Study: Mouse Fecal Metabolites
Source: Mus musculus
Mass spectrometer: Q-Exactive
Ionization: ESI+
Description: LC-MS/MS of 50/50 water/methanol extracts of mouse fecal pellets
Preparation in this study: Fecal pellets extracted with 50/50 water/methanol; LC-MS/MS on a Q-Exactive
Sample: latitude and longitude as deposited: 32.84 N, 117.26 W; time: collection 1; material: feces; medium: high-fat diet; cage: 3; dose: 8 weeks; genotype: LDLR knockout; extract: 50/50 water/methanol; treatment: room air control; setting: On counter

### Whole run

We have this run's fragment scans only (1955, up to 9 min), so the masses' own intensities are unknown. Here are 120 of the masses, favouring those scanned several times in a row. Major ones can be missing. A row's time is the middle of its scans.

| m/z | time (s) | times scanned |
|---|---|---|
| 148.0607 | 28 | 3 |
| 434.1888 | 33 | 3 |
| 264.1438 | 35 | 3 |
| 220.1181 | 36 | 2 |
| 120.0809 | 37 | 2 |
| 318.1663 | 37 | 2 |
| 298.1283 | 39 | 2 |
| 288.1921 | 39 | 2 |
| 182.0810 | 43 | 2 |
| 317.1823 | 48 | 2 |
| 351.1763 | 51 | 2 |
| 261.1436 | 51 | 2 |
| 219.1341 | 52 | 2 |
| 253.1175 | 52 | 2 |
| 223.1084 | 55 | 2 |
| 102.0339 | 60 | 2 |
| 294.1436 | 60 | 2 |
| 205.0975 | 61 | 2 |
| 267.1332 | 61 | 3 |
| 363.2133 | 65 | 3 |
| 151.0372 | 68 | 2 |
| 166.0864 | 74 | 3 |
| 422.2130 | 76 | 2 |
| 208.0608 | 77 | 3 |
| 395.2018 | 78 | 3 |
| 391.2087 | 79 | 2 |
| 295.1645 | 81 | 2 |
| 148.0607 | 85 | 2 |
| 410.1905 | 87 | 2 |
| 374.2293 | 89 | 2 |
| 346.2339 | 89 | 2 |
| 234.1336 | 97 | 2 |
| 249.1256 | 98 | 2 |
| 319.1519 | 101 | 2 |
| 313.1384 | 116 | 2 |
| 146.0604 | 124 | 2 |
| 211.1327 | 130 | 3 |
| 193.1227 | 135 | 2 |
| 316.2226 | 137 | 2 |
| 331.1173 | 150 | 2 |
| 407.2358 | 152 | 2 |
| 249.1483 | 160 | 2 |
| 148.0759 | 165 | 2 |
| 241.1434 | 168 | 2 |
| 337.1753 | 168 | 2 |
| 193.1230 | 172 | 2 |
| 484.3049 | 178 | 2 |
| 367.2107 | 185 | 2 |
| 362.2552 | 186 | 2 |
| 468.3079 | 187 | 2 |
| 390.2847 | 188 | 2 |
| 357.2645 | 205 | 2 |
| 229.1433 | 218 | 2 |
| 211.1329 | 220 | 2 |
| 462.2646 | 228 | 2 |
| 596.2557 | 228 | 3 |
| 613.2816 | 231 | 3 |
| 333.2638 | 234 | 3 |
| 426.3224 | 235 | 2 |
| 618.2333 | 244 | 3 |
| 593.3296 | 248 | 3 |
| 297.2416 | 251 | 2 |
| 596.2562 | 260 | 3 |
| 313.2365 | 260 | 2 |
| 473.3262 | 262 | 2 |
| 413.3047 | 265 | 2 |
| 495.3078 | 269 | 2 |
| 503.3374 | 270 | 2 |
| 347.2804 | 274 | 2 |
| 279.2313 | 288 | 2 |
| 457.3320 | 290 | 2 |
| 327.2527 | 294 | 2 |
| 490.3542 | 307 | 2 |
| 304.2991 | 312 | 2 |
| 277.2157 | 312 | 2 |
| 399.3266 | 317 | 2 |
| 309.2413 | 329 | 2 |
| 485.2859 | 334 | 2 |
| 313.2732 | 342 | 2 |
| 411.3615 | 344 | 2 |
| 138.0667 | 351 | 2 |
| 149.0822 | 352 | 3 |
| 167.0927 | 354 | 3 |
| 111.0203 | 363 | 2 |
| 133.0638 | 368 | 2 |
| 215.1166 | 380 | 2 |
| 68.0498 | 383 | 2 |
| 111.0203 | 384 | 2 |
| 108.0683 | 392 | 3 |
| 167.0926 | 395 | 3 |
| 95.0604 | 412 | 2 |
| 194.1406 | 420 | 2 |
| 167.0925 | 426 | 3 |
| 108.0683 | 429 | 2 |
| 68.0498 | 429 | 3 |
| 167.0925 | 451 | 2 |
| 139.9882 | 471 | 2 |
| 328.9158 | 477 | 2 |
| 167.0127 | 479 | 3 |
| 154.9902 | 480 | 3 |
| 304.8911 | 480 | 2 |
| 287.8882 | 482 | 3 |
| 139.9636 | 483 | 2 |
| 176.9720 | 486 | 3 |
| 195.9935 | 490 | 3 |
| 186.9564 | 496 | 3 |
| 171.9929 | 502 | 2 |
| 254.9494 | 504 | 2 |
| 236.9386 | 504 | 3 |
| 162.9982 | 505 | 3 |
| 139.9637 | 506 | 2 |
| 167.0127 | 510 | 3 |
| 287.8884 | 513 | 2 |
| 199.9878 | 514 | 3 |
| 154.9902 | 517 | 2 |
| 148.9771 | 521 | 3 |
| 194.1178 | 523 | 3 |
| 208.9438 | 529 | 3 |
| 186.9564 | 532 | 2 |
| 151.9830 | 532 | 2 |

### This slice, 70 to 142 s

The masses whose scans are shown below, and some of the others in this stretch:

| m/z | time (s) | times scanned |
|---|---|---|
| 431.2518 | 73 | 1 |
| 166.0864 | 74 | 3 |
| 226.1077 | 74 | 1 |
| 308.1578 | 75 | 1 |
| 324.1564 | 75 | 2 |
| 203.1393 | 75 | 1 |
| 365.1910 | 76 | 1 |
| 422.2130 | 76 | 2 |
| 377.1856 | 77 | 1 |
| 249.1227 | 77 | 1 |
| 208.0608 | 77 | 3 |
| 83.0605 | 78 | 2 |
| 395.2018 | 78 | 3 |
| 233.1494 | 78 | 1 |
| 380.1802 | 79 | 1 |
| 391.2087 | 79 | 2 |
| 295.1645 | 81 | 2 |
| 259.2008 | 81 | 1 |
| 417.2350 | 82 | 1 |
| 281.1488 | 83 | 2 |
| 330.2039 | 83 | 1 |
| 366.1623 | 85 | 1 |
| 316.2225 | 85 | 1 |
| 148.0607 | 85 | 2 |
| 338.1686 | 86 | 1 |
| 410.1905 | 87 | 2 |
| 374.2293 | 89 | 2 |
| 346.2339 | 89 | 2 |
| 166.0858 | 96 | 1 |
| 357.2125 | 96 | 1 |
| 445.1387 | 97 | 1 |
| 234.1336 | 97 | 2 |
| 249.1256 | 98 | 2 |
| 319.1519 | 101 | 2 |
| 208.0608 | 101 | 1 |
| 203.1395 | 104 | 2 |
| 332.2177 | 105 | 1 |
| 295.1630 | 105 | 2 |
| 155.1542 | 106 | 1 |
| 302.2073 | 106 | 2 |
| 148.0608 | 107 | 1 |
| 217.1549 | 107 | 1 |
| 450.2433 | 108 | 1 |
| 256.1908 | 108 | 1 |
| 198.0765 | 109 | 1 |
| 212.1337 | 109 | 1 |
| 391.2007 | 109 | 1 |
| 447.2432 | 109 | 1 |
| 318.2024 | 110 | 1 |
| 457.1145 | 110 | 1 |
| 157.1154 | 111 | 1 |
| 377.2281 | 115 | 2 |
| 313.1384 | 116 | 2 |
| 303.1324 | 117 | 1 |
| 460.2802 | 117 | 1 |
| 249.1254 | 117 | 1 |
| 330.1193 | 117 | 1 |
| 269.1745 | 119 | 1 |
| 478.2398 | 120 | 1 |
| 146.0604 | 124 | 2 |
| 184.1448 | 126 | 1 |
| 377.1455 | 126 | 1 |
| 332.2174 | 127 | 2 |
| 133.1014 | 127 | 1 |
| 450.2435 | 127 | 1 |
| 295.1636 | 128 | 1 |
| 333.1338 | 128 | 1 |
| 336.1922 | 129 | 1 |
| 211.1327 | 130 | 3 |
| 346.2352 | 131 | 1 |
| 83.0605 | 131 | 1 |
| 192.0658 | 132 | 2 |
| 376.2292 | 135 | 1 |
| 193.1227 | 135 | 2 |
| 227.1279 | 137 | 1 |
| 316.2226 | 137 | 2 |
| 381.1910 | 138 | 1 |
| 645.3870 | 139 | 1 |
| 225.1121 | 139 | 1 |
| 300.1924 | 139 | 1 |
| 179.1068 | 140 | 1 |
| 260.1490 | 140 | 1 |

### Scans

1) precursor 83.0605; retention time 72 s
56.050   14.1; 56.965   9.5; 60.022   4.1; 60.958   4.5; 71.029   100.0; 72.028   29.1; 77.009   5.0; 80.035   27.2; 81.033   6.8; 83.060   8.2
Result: Ion formula probably C4H7N2+. The call may need more than this one scan. Much of the strong signal is not assigned to this ion.

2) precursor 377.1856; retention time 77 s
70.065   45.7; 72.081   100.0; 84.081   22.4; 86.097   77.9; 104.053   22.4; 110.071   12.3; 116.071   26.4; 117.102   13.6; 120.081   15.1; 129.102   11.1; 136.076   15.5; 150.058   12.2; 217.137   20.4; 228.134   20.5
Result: Likely formula C15H28N4O5S ([M+H]+, ion C15H29N4O5S+).
Fragment ions:
  228.134 = C10H18N3O3+ (loss of C5H11NO2S)
  217.137 = C10H21N2OS+ (loss of C5H8N2O4)
  150.058 = C5H12NO2S+
  136.076 = C8H10NO+
  129.102 = C6H13N2O+
  120.081 = C8H10N+
  117.102 = C5H13N2O+
  116.071 = C5H10NO2+
  110.071 = C5H8N3+
  104.053 = C4H10NS+
  86.097 = C5H12N+
  84.081 = C5H10N+
  72.081 = C4H10N+
  70.065 = C4H8N+

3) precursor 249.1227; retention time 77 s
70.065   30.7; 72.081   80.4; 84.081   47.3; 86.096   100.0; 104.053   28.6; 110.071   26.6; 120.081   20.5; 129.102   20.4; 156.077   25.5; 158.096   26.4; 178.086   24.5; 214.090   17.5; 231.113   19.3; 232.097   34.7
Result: Ion formula probably C13H17N2O3+.
Fragment ions:
  232.097 = C13H14NO3+ (loss of NH3)
  231.113 = C13H15N2O2+ (loss of H2O)
  178.086 = C10H12NO2+ (loss of C3H5NO)
  158.096 = C11H12N+ (loss of C2H5NO3)
  129.102 = C6H13N2O+ (loss of C7H4O2)
  120.081 = C8H10N+ (loss of C5H7NO3)
  86.096 = C5H12N+ (loss of C8H5NO3)
  84.081 = C5H10N+ (loss of C8H7NO3)
  72.081 = C4H10N+ (loss of C9H7NO3)
  70.065 = C4H8N+ (loss of C9H9NO3)

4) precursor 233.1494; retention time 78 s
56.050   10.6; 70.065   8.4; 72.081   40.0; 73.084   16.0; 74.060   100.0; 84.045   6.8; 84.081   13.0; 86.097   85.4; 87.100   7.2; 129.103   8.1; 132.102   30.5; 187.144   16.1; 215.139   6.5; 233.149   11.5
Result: The ion is C10H21N2O4+.
Fragment ions:
  233.149 = C10H21N2O4+ precursor
  215.139 = C10H19N2O3+ (loss of H2O)
  187.144 = C9H19N2O2+ (loss of CH2O2)
  132.102 = C6H14NO2+ (loss of C4H7NO2)
  129.103 = C6H13N2O+ (loss of C4H8O3)
  86.097 = C5H12N+ (loss of C5H9NO4)
  84.081 = C5H10N+ (loss of C5H11NO4)
  84.045 = C4H6NO+ (loss of C6H15NO3)
  74.060 = C3H8NO+ (loss of C7H13NO3)
  72.081 = C4H10N+ (loss of C6H11NO4)
  70.065 = C4H8N+ (loss of C6H13NO4)
  56.050 = C3H6N+ (loss of C7H15NO4)

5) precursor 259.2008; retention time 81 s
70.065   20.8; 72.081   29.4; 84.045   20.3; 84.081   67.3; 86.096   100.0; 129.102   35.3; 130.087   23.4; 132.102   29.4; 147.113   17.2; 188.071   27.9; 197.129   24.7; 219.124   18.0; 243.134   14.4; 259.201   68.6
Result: Likely formula C13H26N2O3 ([M+H]+, ion C13H27N2O3+). Likely class: Carboxylic acids and derivatives.
Fragment ions:
  259.201 = C13H27N2O3+ precursor
  197.129 = C10H17N2O2+
  147.113 = C6H15N2O2+ (loss of C7H12O)
  132.102 = C6H14NO2+ (loss of C7H13NO)
  130.087 = C6H12NO2+ (loss of C7H15NO)
  129.102 = C6H13N2O+ (loss of C7H14O2)
  86.096 = C5H12N+ (loss of C8H15NO3)
  84.081 = C5H10N+ (loss of C8H17NO3)
  84.045 = C4H6NO+ (loss of C9H21NO2)
  72.081 = C4H10N+ (loss of C9H17NO3)
  70.065 = C4H8N+ (loss of C9H19NO3)

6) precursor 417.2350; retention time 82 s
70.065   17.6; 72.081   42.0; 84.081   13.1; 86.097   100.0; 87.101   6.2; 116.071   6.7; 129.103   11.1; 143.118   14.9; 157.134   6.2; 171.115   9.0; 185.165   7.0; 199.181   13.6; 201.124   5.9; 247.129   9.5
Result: Likely formula C18H32N4O7 ([M+H]+, ion C18H33N4O7+).
Fragment ions:
  247.129 = C10H19N2O5+ (loss of C8H14N2O2)
  201.124 = C9H17N2O3+
  199.181 = C11H23N2O+
  185.165 = C10H21N2O+
  157.134 = C8H17N2O+
  143.118 = C7H15N2O+
  129.103 = C6H13N2O+
  116.071 = C5H10NO2+
  86.097 = C5H12N+
  84.081 = C5H10N+
  72.081 = C4H10N+
  70.065 = C4H8N+

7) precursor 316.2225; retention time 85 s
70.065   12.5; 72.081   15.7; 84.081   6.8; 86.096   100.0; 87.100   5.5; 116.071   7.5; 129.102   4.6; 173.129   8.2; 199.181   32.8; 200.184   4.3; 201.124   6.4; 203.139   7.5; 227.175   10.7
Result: Likely formula C15H29N3O4 ([M+H]+, ion C15H30N3O4+).
Fragment ions:
  227.175 = C12H23N2O2+ (loss of C3H7NO2)
  203.139 = C9H19N2O3+ (loss of C6H11NO)
  201.124 = C9H17N2O3+ (loss of C6H13NO)
  199.181 = C11H23N2O+ (loss of C4H7NO3)
  173.129 = C8H17N2O2+ (loss of C7H13NO2)
  129.102 = C6H13N2O+ (loss of C9H17NO3)
  116.071 = C5H10NO2+
  86.096 = C5H12N+
  84.081 = C5H10N+
  72.081 = C4H10N+
  70.065 = C4H8N+

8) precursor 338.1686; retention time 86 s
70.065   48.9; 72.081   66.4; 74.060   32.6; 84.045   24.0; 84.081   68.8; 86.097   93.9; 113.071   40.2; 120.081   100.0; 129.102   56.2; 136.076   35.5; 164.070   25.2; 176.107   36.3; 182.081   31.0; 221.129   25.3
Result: Likely formula C16H23N3O5 ([M+H]+, ion C16H24N3O5+).
Fragment ions:
  221.129 = C12H17N2O2+ (loss of C4H7NO3)
  182.081 = C9H12NO3+ (loss of C7H12N2O2)
  176.107 = C11H14NO+ (loss of C5H10N2O4)
  164.070 = C9H10NO2+ (loss of C7H14N2O3)
  136.076 = C8H10NO+
  129.102 = C6H13N2O+
  120.081 = C8H10N+
  113.071 = C5H9N2O+
  86.097 = C5H12N+
  84.081 = C5H10N+
  84.045 = C4H6NO+
  74.060 = C3H8NO+
  72.081 = C4H10N+
  70.065 = C4H8N+

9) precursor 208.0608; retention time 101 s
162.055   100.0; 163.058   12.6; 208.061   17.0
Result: Likely formula C10H9NO4 ([M+H]+, ion C10H10NO4+).
Fragment ions:
  208.061 = C10H10NO4+ precursor
  162.055 = C9H8NO2+ (loss of CH2O2)

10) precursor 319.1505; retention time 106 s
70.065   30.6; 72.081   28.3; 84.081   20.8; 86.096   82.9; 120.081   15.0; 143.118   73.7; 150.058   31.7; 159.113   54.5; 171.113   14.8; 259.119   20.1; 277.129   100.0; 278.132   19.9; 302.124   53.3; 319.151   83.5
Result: Precursor loses NH3 to 302.124, C6H8O6 to 143.118. Ranked ion formulas (unconfirmed): C13H23N2O7+ 0.64. Under C13H23N2O7+: fragments: 302.124 C13H20NO7+, 277.129 C12H21O7+, 259.119 C12H19O6+, 171.113 C8H15N2O2+, 159.113 C7H15N2O2+, 143.118 C7H15N2O+, 120.081 C8H10N+, 86.096 C5H12N+, 84.081 C5H10N+, 72.081 C4H10N+, 70.065 C4H8N+. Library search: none.

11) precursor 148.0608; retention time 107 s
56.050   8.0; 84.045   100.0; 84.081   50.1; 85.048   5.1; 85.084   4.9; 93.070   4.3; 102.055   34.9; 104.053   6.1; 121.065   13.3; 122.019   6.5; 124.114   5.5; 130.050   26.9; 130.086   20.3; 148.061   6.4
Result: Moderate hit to glutamic acid, NC(CCC(=O)O)C(=O)O; C5H9NO4 as [M+H]+. The formula is firmer than the structure.
Fragment ions:
  148.061 = C5H10NO4+ precursor
  130.050 = C5H8NO3+ (loss of H2O)
  102.055 = C4H8NO2+ (loss of CH2O2)
  84.045 = C4H6NO+ (loss of CH2O2 + H2O)
  56.050 = C3H6N+ (loss of C2H4O4)

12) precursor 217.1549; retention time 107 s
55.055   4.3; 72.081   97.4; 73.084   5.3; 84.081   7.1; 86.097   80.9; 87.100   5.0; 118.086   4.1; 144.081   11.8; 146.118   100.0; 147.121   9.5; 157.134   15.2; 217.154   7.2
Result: Likely formula C10H20N2O3 ([M+H]+, ion C10H21N2O3+).
Structure candidates for C10H20N2O3 [M+H]+, most likely first:
  Valylvaline, CC(C)C(N)C(=O)NC(C(=O)O)C(C)C, p=0.17
  other, p=0.83
Fragment ions:
  217.154 = C10H21N2O3+ precursor
  157.134 = C8H17N2O+ (loss of C2H4O2)
  146.118 = C7H16NO2+ (loss of C3H5NO)
  118.086 = C5H12NO2+ (loss of C5H9NO)
  86.097 = C5H12N+ (loss of C5H9NO3)
  84.081 = C5H10N+ (loss of C5H11NO3)
  72.081 = C4H10N+ (loss of C6H11NO3)
  55.055 = C4H7+ (loss of C6H14N2O3)

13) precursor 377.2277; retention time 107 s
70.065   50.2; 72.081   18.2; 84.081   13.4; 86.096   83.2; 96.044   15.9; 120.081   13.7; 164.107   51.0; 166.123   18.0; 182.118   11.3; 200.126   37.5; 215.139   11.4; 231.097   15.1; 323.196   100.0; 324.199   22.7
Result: Likely formula C17H32N2O7 ([M+H]+, ion C17H33N2O7+).
Fragment ions:
  323.196 = C17H27N2O4+ (loss of 3 H2O)
  231.097 = C9H15N2O5+ (loss of C8H18O2)
  215.139 = C10H19N2O3+ (loss of C7H14O4)
  182.118 = C10H16NO2+ (loss of C7H17NO5)
  166.123 = C10H16NO+
  164.107 = C10H14NO+
  120.081 = C8H10N+
  96.044 = C5H6NO+
  86.096 = C5H12N+
  84.081 = C5H10N+
  72.081 = C4H10N+
  70.065 = C4H8N+

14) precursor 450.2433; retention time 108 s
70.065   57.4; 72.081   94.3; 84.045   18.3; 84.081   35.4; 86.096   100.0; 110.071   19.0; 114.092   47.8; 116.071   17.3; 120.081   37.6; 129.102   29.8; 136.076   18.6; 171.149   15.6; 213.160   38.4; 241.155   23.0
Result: Small ions: 120.081 C8H10N+, 116.071 C5H10NO2+, 86.096 C5H12N+, 84.081 C5H10N+, 84.045 C4H6NO+, 72.081 C4H10N+, 70.065 C4H8N+. Possible markers: 120.081 (phenylalanine immonium), 86.096 (leucine or isoleucine immonium), 84.081 (lysine or pipecolate immonium). No confident formula. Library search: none.

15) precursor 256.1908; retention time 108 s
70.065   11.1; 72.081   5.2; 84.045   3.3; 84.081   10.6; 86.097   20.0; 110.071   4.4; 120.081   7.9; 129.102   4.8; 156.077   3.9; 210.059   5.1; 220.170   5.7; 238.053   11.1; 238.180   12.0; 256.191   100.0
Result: Ion formula probably C14H26NO3+.
Fragment ions:
  256.191 = C14H26NO3+ precursor
  238.180 = C14H24NO2+ (loss of H2O)
  220.170 = C14H22NO+ (loss of 2 H2O)
  120.081 = C8H10N+
  86.097 = C5H12N+ (loss of C9H14O3)
  84.081 = C5H10N+ (loss of C9H16O3)
  84.045 = C4H6NO+ (loss of C10H20O2)
  72.081 = C4H10N+ (loss of C10H16O3)
  70.065 = C4H8N+ (loss of C10H18O3)

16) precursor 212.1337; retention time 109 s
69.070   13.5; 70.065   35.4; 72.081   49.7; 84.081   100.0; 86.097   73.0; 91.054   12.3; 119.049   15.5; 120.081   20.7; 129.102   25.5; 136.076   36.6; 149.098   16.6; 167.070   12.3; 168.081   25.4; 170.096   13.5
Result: No confident formula. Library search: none.

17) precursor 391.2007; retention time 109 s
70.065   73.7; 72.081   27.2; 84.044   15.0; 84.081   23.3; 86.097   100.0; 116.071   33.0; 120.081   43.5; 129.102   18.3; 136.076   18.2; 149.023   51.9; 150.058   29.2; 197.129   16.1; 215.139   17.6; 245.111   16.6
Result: Likely formula C19H26N4O5 ([M+H]+, ion C19H27N4O5+). This scan alone may not settle the call.
Structure candidates for C19H26N4O5 [M+H]+, most likely first:
  Pro-Phe-Gln, NC(=O)CCC(NC(=O)C(Cc1ccccc1)NC(=O)C1CCCN1)C(=O)O, p=0.06
  Pro-Gln-Phe, NC(=O)CCC(NC(=O)C1CCCN1)C(=O)NC(Cc1ccccc1)C(=O)O, p=0.05
  other, p=0.89
Fragment ions:
  245.111 = C10H17N2O5+ (loss of C9H10N2)
  215.139 = C10H19N2O3+ (loss of C9H8N2O2)
  197.129 = C10H17N2O2+ (loss of C9H10N2O3)
  149.023 = C8H5O3+
  136.076 = C8H10NO+
  129.102 = C6H13N2O+
  120.081 = C8H10N+
  116.071 = C5H10NO2+
  86.097 = C5H12N+
  84.081 = C5H10N+
  84.044 = C4H6NO+
  72.081 = C4H10N+
  70.065 = C4H8N+

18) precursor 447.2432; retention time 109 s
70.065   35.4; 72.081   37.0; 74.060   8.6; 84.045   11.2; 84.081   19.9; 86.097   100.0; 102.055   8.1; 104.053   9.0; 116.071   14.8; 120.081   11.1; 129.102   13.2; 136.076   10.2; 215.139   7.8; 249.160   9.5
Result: Likely formula C19H34N4O8 ([M+H]+, ion C19H35N4O8+). This scan alone may not settle the call.
Fragment ions:
  249.160 = C14H21N2O2+ (loss of C5H14N2O6)
  215.139 = C10H19N2O3+
  136.076 = C8H10NO+
  129.102 = C6H13N2O+
  120.081 = C8H10N+
  116.071 = C5H10NO2+
  102.055 = C4H8NO2+
  86.097 = C5H12N+
  84.081 = C5H10N+
  84.045 = C4H6NO+
  74.060 = C3H8NO+
  72.081 = C4H10N+
  70.065 = C4H8N+

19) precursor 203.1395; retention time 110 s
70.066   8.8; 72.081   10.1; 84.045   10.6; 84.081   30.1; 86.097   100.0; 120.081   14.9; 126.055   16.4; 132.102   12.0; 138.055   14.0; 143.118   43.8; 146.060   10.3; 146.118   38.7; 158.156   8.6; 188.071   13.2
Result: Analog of Gly-Ile (CCC(C)C(NC(=O)CN)C(=O)O); mass difference +14.0157, +CH2. That gives C9H18N2O3 ([M+H]+). The scaffold is a hypothesis.
Fragment ions:
  146.118 = C7H16NO2+ (loss of C2H3NO)
  143.118 = C7H15N2O+ (loss of C2H4O2)
  132.102 = C6H14NO2+ (loss of C3H5NO)
  120.081 = C8H10N+
  86.097 = C5H12N+ (loss of C4H7NO3)
  84.081 = C5H10N+ (loss of C4H9NO3)
  84.045 = C4H6NO+ (loss of C5H13NO2)
  72.081 = C4H10N+ (loss of C5H9NO3)
  70.066 = C4H8N+ (loss of C5H11NO3)

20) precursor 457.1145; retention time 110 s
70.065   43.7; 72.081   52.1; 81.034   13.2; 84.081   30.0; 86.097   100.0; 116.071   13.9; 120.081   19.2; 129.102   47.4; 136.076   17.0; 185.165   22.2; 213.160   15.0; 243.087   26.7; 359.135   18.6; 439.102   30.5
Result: Tentatively flavin mononucleotide, Cc1cc2nc3c(O)nc(=O)nc-3n(CC(O)C(O)C(O)COP(=O)(O)O)c2cc1C (C17H21N4O9P, [M+H]+). Likely class: Pteridines and derivatives.
Structure candidates for C17H21N4O9P [M+H]+, most likely first:
  flavin mononucleotide, Cc1cc2nc3c(O)nc(=O)nc-3n(CC(O)C(O)C(O)COP(=O)(O)O)c2cc1C, p=0.55
  Cc1cc2nc3c(=O)[nH]c(=O)nc-3n(CC(O)C(OP(=O)(O)O)C(O)CO)c2cc1C, p=0.11
  Cc1cc2nc3c(=O)[nH]c(=O)nc-3n(CC(O)C(O)C(CO)OP(=O)(O)O)c2cc1C, p=0.07
  Cc1ccc2c(nc3c(=O)[nH]c(=O)nc-3n2CC(O)C(O)C(O)COP(=O)(O)O)c1C, p=0.06
  Cc1cc2nc3c(=O)n(P(=O)(O)O)c(=O)nc-3n(CC(O)C(O)C(O)CO)c2cc1C, p=0.05
  other, p=0.16
Fragment ions:
  439.102 = C17H20N4O8P+ (loss of H2O)
  359.135 = C17H19N4O5+ (loss of H3PO4)
  136.076 = C8H10NO+
  129.102 = C6H13N2O+
  120.081 = C8H10N+
  116.071 = C5H10NO2+
  86.097 = C5H12N+
  84.081 = C5H10N+
  81.034 = C5H5O+
  72.081 = C4H10N+
  70.065 = C4H8N+

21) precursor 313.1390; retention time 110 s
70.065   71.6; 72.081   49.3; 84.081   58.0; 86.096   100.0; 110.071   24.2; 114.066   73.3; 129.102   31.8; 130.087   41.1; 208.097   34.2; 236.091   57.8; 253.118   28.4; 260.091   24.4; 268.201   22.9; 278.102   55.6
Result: Ion formula probably C14H21N2O6+. This scan alone may not settle the call.
Fragment ions:
  278.102 = C14H16NO5+ (loss of H2O + NH3)
  260.091 = C14H14NO4+ (loss of 2 H2O + NH3)
  253.118 = C12H17N2O4+ (loss of C2H4O2)
  236.091 = C12H14NO4+ (loss of C2H7NO2)
  208.097 = C11H14NO3+ (loss of C3H7NO3)
  130.087 = C6H12NO2+ (loss of C8H9NO4)
  129.102 = C6H13N2O+ (loss of C8H8O5)
  86.096 = C5H12N+
  84.081 = C5H10N+
  72.081 = C4H10N+
  70.065 = C4H8N+

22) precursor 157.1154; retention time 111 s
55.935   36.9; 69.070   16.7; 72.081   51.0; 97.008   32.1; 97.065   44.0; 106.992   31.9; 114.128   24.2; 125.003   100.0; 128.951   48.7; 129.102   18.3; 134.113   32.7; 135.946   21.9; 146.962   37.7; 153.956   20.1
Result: No confident formula. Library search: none.

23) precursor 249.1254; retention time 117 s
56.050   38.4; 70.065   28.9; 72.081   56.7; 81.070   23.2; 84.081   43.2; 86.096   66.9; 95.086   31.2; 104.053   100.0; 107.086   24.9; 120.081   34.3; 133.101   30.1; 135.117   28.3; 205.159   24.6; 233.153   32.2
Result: Tentatively met-val, CSCCC(N)C(=O)NC(C(=O)O)C(C)C or a related isomer (C10H20N2O3S, [M+H]+).
Structure candidates for C10H20N2O3S [M+H]+, most likely first:
  met-val, CSCCC(N)C(=O)NC(C(=O)O)C(C)C, p=0.34
  other, p=0.66
Fragment ions:
  135.117 = C10H15+
  133.101 = C10H13+
  120.081 = C8H10N+
  107.086 = C8H11+
  104.053 = C4H10NS+ (loss of C6H11NO3)
  95.086 = C7H11+ (loss of C3H10N2O3S)
  86.096 = C5H12N+ (loss of C5H9NO3S)
  84.081 = C5H10N+ (loss of C5H11NO3S)
  81.070 = C6H9+ (loss of C4H12N2O3S)
  72.081 = C4H10N+ (loss of C6H11NO3S)
  70.065 = C4H8N+ (loss of C6H13NO3S)
  56.050 = C3H6N+ (loss of C7H15NO3S)

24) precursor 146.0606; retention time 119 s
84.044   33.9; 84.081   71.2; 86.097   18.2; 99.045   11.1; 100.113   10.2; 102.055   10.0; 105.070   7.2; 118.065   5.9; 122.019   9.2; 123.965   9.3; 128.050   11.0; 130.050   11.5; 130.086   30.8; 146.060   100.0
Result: Ion formula probably C9H8NO+. Much of the strong signal is not assigned to this ion.

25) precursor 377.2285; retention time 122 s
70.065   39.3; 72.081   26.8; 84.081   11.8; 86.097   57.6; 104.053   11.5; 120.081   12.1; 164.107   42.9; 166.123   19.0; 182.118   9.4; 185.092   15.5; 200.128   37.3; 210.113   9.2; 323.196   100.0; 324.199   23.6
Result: Likely formula C17H32N2O7 ([M+H]+, ion C17H33N2O7+).
Fragment ions:
  323.196 = C17H27N2O4+ (loss of 3 H2O)
  200.128 = C10H18NO3+ (loss of C7H15NO4)
  185.092 = C8H13N2O3+ (loss of C9H20O4)
  182.118 = C10H16NO2+ (loss of C7H17NO5)
  166.123 = C10H16NO+
  164.107 = C10H14NO+
  120.081 = C8H10N+
  86.097 = C5H12N+
  84.081 = C5H10N+
  72.081 = C4H10N+
  70.065 = C4H8N+

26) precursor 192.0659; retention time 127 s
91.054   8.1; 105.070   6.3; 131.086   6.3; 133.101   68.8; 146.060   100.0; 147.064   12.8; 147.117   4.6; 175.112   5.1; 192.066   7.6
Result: Likely formula C10H9NO3 ([M+H]+, ion C10H10NO3+).
Structure candidates for C10H9NO3 [M+H]+, most likely first:
  5-hydroxyindole-3-acetic acid, O=C(O)Cc1c[nH]c2ccc(O)cc12, p=0.43
  (2-oxo-2,3-dihydro-1H-indol-3-yl)acetic acid, O=C(O)CC1C(O)=Nc2ccccc21, p=0.12
  other, p=0.45
Fragment ions:
  192.066 = C10H10NO3+ precursor
  146.060 = C9H8NO+ (loss of CH2O2)
  105.070 = C8H9+ (loss of C2HNO3)
  91.054 = C7H7+ (loss of C3H3NO3)

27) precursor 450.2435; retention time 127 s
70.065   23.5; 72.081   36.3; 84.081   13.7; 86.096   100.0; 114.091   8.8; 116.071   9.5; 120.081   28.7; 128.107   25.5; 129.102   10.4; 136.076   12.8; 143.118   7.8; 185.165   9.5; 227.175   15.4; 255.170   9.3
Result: Small ions: 120.081 C8H10N+, 116.071 C5H10NO2+, 86.096 C5H12N+, 84.081 C5H10N+, 72.081 C4H10N+, 70.065 C4H8N+. Possible markers: 120.081 (phenylalanine immonium), 86.096 (leucine or isoleucine immonium), 70.065 (proline immonium). No confident formula. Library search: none.

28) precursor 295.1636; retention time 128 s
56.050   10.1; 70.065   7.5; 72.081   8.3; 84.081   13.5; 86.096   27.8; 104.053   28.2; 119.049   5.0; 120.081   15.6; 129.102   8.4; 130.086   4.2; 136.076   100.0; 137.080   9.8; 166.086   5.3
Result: Tentative: H-Tyr-Leu-OH (C15H22N2O4, [M+H]+), CC(C)CC(NC(=O)C(N)Cc1ccc(O)cc1)C(=O)O, or a close isomer.
Fragment ions:
  166.086 = C9H12NO2+ (loss of C6H11NO2)
  136.076 = C8H10NO+ (loss of C7H13NO3)
  130.086 = C6H12NO2+ (loss of C9H11NO2)
  129.102 = C6H13N2O+ (loss of C9H10O3)
  120.081 = C8H10N+ (loss of C7H13NO4)
  119.049 = C8H7O+ (loss of C7H16N2O3)
  86.096 = C5H12N+
  84.081 = C5H10N+
  72.081 = C4H10N+
  70.065 = C4H8N+

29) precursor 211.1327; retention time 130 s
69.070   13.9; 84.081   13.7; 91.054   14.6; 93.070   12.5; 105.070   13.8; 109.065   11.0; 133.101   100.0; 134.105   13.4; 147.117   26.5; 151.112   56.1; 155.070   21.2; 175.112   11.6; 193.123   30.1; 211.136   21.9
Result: C12H18O3, seen as [M+H]+. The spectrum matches Jasmonic acid, CCC=CCC1C(=O)CCC1CC(=O)O (MSI level 2).
Fragment ions:
  193.123 = C12H17O2+ (loss of H2O)
  175.112 = C12H15O+ (loss of 2 H2O)
  155.070 = C8H11O3+ from *CC1C(=O)CCC1CC(=O)O
  151.112 = C10H15O+ from *C1CCC(=O)C1CC=CCC
  147.117 = C11H15+ (loss of CH2O2 + H2O)
  133.101 = C10H13+ (loss of C2H6O3)
  109.065 = C7H9O+ (loss of C5H10O2)
  105.070 = C8H9+ (loss of C4H10O3)
  93.070 = C7H9+ (loss of C5H10O3)
  91.054 = C7H7+ (loss of C5H12O3)
  69.070 = C5H9+ from *CC=CCC

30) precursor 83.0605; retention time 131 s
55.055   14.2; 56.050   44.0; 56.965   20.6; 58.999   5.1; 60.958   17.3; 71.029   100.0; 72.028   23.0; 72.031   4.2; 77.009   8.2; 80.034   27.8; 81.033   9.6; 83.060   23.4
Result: The ion is C4H7N2+. This scan alone may not settle the call. Much of the strong signal is not assigned to this ion.

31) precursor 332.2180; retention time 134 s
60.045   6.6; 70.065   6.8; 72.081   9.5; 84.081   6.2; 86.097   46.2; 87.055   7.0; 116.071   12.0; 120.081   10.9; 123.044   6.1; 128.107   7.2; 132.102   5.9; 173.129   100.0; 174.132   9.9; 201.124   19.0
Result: Tentatively Ser-Ile-Leu, CCC(C)C(NC(=O)C(N)CO)C(=O)NC(CC(C)C)C(=O)O or a related isomer (C15H29N3O5, [M+H]+).
Fragment ions:
  201.124 = C9H17N2O3+ (loss of C6H13NO2)
  173.129 = C8H17N2O2+ (loss of C7H13NO3)
  132.102 = C6H14NO2+
  128.107 = C7H14NO+
  123.044 = C7H7O2+
  120.081 = C8H10N+
  116.071 = C5H10NO2+
  87.055 = C3H7N2O+
  86.097 = C5H12N+
  84.081 = C5H10N+
  72.081 = C4H10N+
  70.065 = C4H8N+
  60.045 = C2H6NO+

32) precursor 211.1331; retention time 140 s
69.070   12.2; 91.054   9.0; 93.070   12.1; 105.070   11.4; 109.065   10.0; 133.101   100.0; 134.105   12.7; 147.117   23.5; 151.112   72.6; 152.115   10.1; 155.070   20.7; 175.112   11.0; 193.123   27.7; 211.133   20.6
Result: C12H18O3, seen as [M+H]+. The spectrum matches Jasmonic acid, C1(CC=CCC)C(=O)CCC1CC(=O)O (MSI level 2).
Fragment ions:
  211.133 = C12H19O3+ precursor
  193.123 = C12H17O2+ (loss of H2O)
  175.112 = C12H15O+ (loss of 2 H2O)
  155.070 = C8H11O3+ from *CC1C(=O)CCC1CC(=O)O
  151.112 = C10H15O+ from *C1CCC(=O)C1CC=CCC
  147.117 = C11H15+ (loss of CH2O2 + H2O)
  133.101 = C10H13+ (loss of C2H6O3)
  109.065 = C7H9O+ (loss of C5H10O2)
  105.070 = C8H9+ (loss of C4H10O3)
  93.070 = C7H9+ (loss of C5H10O3)
  91.054 = C7H7+ (loss of C5H12O3)
  69.070 = C5H9+ from *CC=CCC

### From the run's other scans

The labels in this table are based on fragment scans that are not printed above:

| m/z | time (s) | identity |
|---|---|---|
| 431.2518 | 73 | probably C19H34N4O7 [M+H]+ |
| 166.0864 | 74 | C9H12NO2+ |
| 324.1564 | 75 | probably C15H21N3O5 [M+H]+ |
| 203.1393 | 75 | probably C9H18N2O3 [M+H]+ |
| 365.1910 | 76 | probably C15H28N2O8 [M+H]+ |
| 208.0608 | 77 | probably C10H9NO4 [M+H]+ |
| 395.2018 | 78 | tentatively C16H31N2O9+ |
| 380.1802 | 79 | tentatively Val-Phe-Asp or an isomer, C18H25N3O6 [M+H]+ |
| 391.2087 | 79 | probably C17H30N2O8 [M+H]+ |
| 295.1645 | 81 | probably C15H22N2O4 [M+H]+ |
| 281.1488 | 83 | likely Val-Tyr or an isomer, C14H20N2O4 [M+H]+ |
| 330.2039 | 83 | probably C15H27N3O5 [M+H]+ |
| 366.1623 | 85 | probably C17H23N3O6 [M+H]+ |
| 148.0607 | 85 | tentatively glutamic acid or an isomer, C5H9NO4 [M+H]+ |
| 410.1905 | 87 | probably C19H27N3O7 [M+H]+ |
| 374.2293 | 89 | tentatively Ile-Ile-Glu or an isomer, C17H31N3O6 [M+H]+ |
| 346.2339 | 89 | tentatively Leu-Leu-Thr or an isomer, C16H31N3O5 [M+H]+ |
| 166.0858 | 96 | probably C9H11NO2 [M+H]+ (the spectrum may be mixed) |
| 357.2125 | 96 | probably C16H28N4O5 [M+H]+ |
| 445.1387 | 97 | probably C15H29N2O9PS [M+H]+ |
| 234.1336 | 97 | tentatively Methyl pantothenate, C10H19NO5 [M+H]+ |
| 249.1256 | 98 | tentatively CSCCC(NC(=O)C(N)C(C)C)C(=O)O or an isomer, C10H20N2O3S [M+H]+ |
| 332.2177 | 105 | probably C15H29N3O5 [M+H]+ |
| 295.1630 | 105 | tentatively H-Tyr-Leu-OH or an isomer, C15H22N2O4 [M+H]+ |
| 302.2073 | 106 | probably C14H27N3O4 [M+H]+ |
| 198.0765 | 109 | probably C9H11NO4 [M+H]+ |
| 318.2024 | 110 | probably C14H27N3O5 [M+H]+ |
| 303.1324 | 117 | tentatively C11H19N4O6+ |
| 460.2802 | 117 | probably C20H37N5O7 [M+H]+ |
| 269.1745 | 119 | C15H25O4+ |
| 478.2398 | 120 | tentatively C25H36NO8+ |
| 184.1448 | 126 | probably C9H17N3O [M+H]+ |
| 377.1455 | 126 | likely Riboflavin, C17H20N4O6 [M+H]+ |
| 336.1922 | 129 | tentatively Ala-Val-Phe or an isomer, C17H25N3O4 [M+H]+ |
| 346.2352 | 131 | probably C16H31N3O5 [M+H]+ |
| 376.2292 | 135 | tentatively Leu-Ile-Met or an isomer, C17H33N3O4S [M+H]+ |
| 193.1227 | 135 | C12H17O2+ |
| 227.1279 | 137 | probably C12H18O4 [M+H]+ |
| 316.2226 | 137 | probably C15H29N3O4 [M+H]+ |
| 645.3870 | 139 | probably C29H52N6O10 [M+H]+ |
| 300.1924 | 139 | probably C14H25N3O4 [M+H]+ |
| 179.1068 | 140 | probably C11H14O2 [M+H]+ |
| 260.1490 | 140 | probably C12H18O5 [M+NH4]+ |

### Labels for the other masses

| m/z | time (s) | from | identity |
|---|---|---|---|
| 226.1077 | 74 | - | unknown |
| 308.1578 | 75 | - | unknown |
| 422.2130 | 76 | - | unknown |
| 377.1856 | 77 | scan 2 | probably C15H28N4O5S [M+H]+ |
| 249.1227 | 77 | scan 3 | tentatively C13H17N2O3+ |
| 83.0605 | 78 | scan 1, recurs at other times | tentatively C4H7N2+ (the spectrum may be mixed) (perhaps background, or a peak's tail) |
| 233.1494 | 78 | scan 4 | C10H21N2O4+ |
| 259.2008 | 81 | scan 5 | probably C13H26N2O3 [M+H]+ |
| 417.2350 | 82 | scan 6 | probably C18H32N4O7 [M+H]+ |
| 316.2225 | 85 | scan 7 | probably C15H29N3O4 [M+H]+ |
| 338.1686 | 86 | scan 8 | probably C16H23N3O5 [M+H]+ |
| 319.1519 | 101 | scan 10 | unknown |
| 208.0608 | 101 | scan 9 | probably C10H9NO4 [M+H]+ |
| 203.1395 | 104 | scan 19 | probably C9H18N2O3 [M+H]+ |
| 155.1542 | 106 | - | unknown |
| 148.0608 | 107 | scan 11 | tentatively glutamic acid or an isomer, C5H9NO4 [M+H]+ |
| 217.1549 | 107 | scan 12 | probably C10H20N2O3 [M+H]+ |
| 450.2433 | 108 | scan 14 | unknown |
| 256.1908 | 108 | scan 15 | tentatively C14H26NO3+ |
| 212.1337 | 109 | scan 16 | unknown |
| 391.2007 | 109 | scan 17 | probably C19H26N4O5 [M+H]+ |
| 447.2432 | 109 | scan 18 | probably C19H34N4O8 [M+H]+ |
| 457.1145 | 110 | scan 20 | tentatively flavin mononucleotide, C17H21N4O9P [M+H]+ |
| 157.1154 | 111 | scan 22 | unknown |
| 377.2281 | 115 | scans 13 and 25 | probably C17H32N2O7 [M+H]+ |
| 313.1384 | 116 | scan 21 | tentatively C14H21N2O6+ |
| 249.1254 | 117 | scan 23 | tentatively met-val or an isomer, C10H20N2O3S [M+H]+ |
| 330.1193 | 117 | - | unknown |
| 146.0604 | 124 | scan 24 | tentatively C9H8NO+ (the spectrum may be mixed) |
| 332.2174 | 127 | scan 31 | tentatively Ser-Ile-Leu or an isomer, C15H29N3O5 [M+H]+ |
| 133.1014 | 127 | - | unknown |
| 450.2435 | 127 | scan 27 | unknown |
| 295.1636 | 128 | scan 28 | tentatively H-Tyr-Leu-OH or an isomer, C15H22N2O4 [M+H]+ |
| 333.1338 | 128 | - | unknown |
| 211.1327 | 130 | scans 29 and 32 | putatively Jasmonic acid, C12H18O3 [M+H]+ |
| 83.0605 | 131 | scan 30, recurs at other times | probably C4H7N2+ (the spectrum may be mixed) (perhaps background, or a peak's tail) |
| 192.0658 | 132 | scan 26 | probably C10H9NO3 [M+H]+ |
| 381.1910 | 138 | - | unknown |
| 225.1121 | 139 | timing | probably [M+H-H2O]+ of the molecule that gives 260.1490 (C12H18O5) |

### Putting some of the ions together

- At 140 s, 2 masses probably come from one molecule, C12H18O5: 260.1490 [M+NH4]+ and 225.1121 [M+H-H2O]+.